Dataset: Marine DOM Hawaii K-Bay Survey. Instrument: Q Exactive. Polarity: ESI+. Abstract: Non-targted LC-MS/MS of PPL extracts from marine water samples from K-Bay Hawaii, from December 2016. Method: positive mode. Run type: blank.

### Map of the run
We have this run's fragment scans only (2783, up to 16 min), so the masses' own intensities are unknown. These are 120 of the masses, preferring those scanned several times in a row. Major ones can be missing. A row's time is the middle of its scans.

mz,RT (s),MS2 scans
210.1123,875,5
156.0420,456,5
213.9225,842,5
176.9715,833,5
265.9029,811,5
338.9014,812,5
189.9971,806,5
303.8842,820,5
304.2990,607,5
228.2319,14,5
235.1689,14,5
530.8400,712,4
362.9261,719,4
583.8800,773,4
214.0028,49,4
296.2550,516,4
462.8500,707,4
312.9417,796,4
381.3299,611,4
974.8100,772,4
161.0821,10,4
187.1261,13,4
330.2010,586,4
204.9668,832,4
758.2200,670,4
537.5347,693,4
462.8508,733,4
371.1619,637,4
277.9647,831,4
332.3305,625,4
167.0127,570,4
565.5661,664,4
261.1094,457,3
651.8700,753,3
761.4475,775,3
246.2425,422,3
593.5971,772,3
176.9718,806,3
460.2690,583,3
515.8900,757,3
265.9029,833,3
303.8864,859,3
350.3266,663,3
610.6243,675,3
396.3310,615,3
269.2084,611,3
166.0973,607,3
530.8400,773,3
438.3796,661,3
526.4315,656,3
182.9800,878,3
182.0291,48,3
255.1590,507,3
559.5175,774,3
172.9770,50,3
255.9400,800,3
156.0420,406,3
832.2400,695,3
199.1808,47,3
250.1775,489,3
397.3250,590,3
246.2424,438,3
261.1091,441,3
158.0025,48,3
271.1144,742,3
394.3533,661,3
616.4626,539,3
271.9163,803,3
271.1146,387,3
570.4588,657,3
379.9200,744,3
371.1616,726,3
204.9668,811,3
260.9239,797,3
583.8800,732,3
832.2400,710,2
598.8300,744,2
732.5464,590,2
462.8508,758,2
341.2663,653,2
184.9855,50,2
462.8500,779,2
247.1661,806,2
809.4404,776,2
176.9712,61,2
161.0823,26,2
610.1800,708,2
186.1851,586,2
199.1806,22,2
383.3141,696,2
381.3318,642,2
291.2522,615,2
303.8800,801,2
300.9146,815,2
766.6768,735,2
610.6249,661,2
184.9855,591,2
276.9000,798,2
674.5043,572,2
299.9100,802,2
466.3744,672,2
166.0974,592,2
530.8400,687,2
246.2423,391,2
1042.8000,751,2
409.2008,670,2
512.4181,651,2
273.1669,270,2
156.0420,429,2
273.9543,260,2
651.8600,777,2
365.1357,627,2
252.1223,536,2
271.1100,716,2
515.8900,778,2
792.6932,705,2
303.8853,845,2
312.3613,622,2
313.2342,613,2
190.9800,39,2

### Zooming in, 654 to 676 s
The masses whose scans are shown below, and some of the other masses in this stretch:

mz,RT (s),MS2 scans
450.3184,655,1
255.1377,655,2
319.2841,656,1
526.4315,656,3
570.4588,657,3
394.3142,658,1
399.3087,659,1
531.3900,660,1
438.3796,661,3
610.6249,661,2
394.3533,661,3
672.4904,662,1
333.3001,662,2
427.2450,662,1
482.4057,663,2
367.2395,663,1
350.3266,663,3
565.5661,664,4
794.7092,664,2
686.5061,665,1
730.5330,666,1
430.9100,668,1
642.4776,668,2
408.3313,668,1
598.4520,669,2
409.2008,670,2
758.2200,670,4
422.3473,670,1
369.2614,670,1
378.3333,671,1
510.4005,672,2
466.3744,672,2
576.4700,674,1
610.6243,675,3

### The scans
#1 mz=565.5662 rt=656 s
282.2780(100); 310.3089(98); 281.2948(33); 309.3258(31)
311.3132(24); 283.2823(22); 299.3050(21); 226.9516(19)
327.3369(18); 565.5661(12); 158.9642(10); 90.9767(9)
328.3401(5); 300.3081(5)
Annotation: Likely N-[2-(hexadecanoylamino)ethyl]octadecanamide, CCCCCCCCCCCCCCCCCC(=O)NCCNC(=O)CCCCCCCCCCCCCCC or a close isomer (C36H72N2O2, [M+H]+). Likely class: Fatty Acyls.

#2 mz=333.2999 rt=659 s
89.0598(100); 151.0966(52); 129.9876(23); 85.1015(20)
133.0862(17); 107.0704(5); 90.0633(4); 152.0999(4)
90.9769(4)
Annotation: Tentatively 2-[2-(2-tridecoxyethoxy)ethoxy]ethanol, CCCCCCCCCCCCCOCCOCCOCCO or a related isomer (C19H40O4, [M+H]+).

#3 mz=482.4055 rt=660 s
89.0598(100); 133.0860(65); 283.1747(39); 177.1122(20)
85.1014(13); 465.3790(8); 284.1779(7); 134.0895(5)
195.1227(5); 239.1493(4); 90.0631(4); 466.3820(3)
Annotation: Likely formula C25H52O7 ([M+NH4]+, ion C25H56NO7+). Likely class: Organooxygen compounds.
Possible structures for C25H52O7 [M+NH4]+ (probability):
- CCCCCCCCCCCCCOCCOCCOCCOCCOCCOCCO (0.27)
- CCCCCCCCCCCC(C)OCCOCCOCCOCCOCCOCCO (in silico) (0.08)
- something else (0.65)

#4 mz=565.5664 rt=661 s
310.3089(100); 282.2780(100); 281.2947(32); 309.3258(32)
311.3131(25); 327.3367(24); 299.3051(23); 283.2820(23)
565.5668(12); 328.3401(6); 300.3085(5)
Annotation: Assigned product ions: 310.3089 C20H40NO+, 282.2780 C18H36NO+. Likely N-[2-(hexadecanoylamino)ethyl]octadecanamide, CCCCCCCCCCCCCCCCCC(=O)NCCNC(=O)CCCCCCCCCCCCCCC or a close isomer (C36H72N2O2, [M+H]+).

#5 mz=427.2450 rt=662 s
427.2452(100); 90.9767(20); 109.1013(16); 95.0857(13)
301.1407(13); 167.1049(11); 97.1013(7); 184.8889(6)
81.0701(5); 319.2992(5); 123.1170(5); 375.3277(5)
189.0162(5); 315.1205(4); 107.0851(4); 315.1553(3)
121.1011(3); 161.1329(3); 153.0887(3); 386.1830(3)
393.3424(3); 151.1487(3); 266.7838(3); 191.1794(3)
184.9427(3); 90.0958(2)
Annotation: Tentative composition C24H36NaO5+.

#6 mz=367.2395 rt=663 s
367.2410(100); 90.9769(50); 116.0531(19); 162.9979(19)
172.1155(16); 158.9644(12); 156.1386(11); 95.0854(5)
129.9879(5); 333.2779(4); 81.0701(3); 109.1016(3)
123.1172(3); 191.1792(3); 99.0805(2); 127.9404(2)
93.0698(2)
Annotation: No annotation.

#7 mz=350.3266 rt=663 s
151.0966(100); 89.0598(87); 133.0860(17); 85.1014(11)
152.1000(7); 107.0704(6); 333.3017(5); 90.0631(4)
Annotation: Comes out with scan 2, and together they fit one molecule, C19H40O4, as [M+H]+ there and [M+NH4]+ here. Tentatively 2-[2-(2-tridecoxyethoxy)ethoxy]ethanol, CCCCCCCCCCCCCOCCOCCOCCO or a related isomer (C19H40O4, [M+NH4]+). Likely class: Organooxygen compounds.

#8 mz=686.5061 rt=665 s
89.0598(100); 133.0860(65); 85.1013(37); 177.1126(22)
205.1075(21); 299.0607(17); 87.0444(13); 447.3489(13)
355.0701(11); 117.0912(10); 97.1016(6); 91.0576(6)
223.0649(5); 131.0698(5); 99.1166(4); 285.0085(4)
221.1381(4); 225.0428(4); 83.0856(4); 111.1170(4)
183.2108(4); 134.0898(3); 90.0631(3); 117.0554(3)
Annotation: Tentative composition C34H72NO12+.

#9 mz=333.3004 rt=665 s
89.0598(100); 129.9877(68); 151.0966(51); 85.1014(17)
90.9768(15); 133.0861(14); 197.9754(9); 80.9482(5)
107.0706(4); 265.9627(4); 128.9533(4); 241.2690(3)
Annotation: Tentatively 2-[2-(2-tridecoxyethoxy)ethoxy]ethanol, CCCCCCCCCCCCCOCCOCCOCCO or a related isomer (C19H40O4, [M+H]+). Likely class: Organooxygen compounds.

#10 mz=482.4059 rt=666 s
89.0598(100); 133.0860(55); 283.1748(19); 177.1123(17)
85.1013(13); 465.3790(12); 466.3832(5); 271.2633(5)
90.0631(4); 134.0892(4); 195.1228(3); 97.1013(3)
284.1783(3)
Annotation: Precursor loses NH3 to 465.3790. Peaks explained: 465.3790 C25H53O7+, 283.1748 C12H27O7+, 85.1013 C6H13+. Likely formula C25H52O7 ([M+NH4]+, ion C25H56NO7+). Likely class: Organooxygen compounds.
Possible structures for C25H52O7 [M+NH4]+ (probability):
- CCCCCCCCCCCCCOCCOCCOCCOCCOCCOCCO (0.28)
- CCCCCCCCCCCC(C)OCCOCCOCCOCCOCCOCCO (in silico) (0.06)
- something else (0.66)

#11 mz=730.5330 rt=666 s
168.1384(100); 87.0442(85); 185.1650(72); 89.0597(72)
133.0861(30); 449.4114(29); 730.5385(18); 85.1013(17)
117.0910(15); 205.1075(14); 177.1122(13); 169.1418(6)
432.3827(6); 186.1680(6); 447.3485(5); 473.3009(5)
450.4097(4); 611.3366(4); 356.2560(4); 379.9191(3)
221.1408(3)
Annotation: Tentative composition C36H76NO13+.

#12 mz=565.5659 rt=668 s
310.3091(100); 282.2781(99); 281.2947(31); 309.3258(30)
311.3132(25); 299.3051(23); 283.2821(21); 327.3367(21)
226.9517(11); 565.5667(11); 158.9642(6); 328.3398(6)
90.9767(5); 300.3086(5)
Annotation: Likely N-[2-(hexadecanoylamino)ethyl]octadecanamide, CCCCCCCCCCCCCCCCCC(=O)NCCNC(=O)CCCCCCCCCCCCCCC or a close isomer (C36H72N2O2, [M+H]+). Likely class: Fatty Acyls.

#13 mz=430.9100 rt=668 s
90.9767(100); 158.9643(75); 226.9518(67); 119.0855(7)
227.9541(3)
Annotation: Reads as salt cluster ion.

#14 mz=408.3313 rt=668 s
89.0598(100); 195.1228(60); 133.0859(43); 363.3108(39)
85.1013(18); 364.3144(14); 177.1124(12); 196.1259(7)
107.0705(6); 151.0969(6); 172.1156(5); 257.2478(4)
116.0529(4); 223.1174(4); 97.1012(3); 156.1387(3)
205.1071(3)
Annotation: Precursor loses CH3NO to 363.3108. Fragments: 363.3108 C20H43O5+, 195.1228 C8H19O5+, 107.0705 C4H11O3+, 85.1013 C6H13+. Tentatively 2-[2-[2-(2-dodecoxyethoxy)ethoxy]ethoxy]ethyl formate, CCCCCCCCCCCCOCCOCCOCCOCCOC=O or a related isomer (C21H42O6, [M+NH4]+).

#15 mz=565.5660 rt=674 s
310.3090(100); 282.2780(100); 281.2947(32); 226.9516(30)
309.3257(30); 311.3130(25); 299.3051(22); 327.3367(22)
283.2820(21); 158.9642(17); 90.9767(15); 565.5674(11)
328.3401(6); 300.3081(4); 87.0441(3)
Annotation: Fragments: 327.3367 C20H43N2O+, 310.3090 C20H40NO+, 309.3257 C20H41N2+, 299.3051 C18H39N2O+, 282.2780 C18H36NO+, 281.2947 C18H37N2+. Likely N-[2-(hexadecanoylamino)ethyl]octadecanamide, CCCCCCCCCCCCCCCCCC(=O)NCCNC(=O)CCCCCCCCCCCCCCC or a close isomer (C36H72N2O2, [M+H]+).

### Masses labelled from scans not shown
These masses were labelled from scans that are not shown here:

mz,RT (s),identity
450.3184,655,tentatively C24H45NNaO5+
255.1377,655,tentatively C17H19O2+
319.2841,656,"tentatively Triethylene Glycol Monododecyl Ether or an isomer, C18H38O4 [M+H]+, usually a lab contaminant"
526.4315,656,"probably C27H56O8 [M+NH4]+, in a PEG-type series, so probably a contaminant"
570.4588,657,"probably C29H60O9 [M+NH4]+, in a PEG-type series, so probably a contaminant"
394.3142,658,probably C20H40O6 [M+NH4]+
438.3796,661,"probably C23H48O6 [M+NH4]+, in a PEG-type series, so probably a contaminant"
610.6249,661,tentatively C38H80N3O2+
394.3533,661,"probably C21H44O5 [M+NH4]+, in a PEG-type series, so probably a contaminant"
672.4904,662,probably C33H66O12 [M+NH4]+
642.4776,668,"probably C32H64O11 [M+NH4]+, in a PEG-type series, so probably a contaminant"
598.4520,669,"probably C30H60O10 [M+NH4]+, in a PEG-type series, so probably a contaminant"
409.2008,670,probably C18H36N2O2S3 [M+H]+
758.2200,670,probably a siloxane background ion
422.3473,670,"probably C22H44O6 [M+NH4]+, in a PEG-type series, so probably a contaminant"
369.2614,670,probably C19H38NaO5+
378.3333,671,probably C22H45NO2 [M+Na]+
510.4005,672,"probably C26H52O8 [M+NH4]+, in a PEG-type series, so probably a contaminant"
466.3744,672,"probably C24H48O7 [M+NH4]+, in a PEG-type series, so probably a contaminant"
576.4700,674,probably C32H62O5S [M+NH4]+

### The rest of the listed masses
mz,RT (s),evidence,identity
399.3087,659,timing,"probably [M+Na]+ of the molecule that gives 394.3533 (C21H44O5), in a PEG-type series, so probably a contaminant"
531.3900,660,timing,"probably [M+Na]+ of the molecule that gives 526.4315 (C27H56O8), in a PEG-type series, so probably a contaminant"
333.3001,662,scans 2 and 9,"tentatively 2-[2-(2-tridecoxyethoxy)ethoxy]ethanol or an isomer, C19H40O4 [M+H]+, usually a lab contaminant"
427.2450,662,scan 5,tentatively C24H36NaO5+
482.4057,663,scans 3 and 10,"probably C25H52O7 [M+NH4]+, in a PEG-type series, so probably a contaminant"
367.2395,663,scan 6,not assigned
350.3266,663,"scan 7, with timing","probably [M+NH4]+ of the molecule that gives 333.3001 (tentatively 2-[2-(2-tridecoxyethoxy)ethoxy]ethanol or an isomer), usually a lab contaminant"
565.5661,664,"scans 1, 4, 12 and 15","likely N-[2-(hexadecanoylamino)ethyl]octadecanamide or an isomer, C36H72N2O2 [M+H]+, usually a lab contaminant"
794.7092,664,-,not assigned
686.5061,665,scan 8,"tentatively C34H72NO12+, in a PEG-type series, so probably a contaminant"
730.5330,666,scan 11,"tentatively C36H76NO13+, in a PEG-type series, so probably a contaminant"
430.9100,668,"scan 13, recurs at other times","probably a salt cluster ion (perhaps background, or a peak's tail)"
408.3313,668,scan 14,"tentatively 2-[2-[2-(2-dodecoxyethoxy)ethoxy]ethoxy]ethyl formate or an isomer, C21H42O6 [M+NH4]+, usually a lab contaminant"
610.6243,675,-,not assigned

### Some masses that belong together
- At 656 s, 2 masses probably come from one molecule, C27H56O8, in a PEG-type series, so probably a contaminant: 526.4315 [M+NH4]+ and 531.3900 [M+Na]+.
- At 661 s, 2 masses probably come from one molecule, C21H44O5, in a PEG-type series, so probably a contaminant: 394.3533 [M+NH4]+ and 399.3087 [M+Na]+.
- At 662 s, 2 masses probably come from one molecule, tentatively 2-[2-(2-tridecoxyethoxy)ethoxy]ethanol or an isomer (C19H40O4), usually a lab contaminant: 333.3001 [M+H]+ and 350.3266 [M+NH4]+.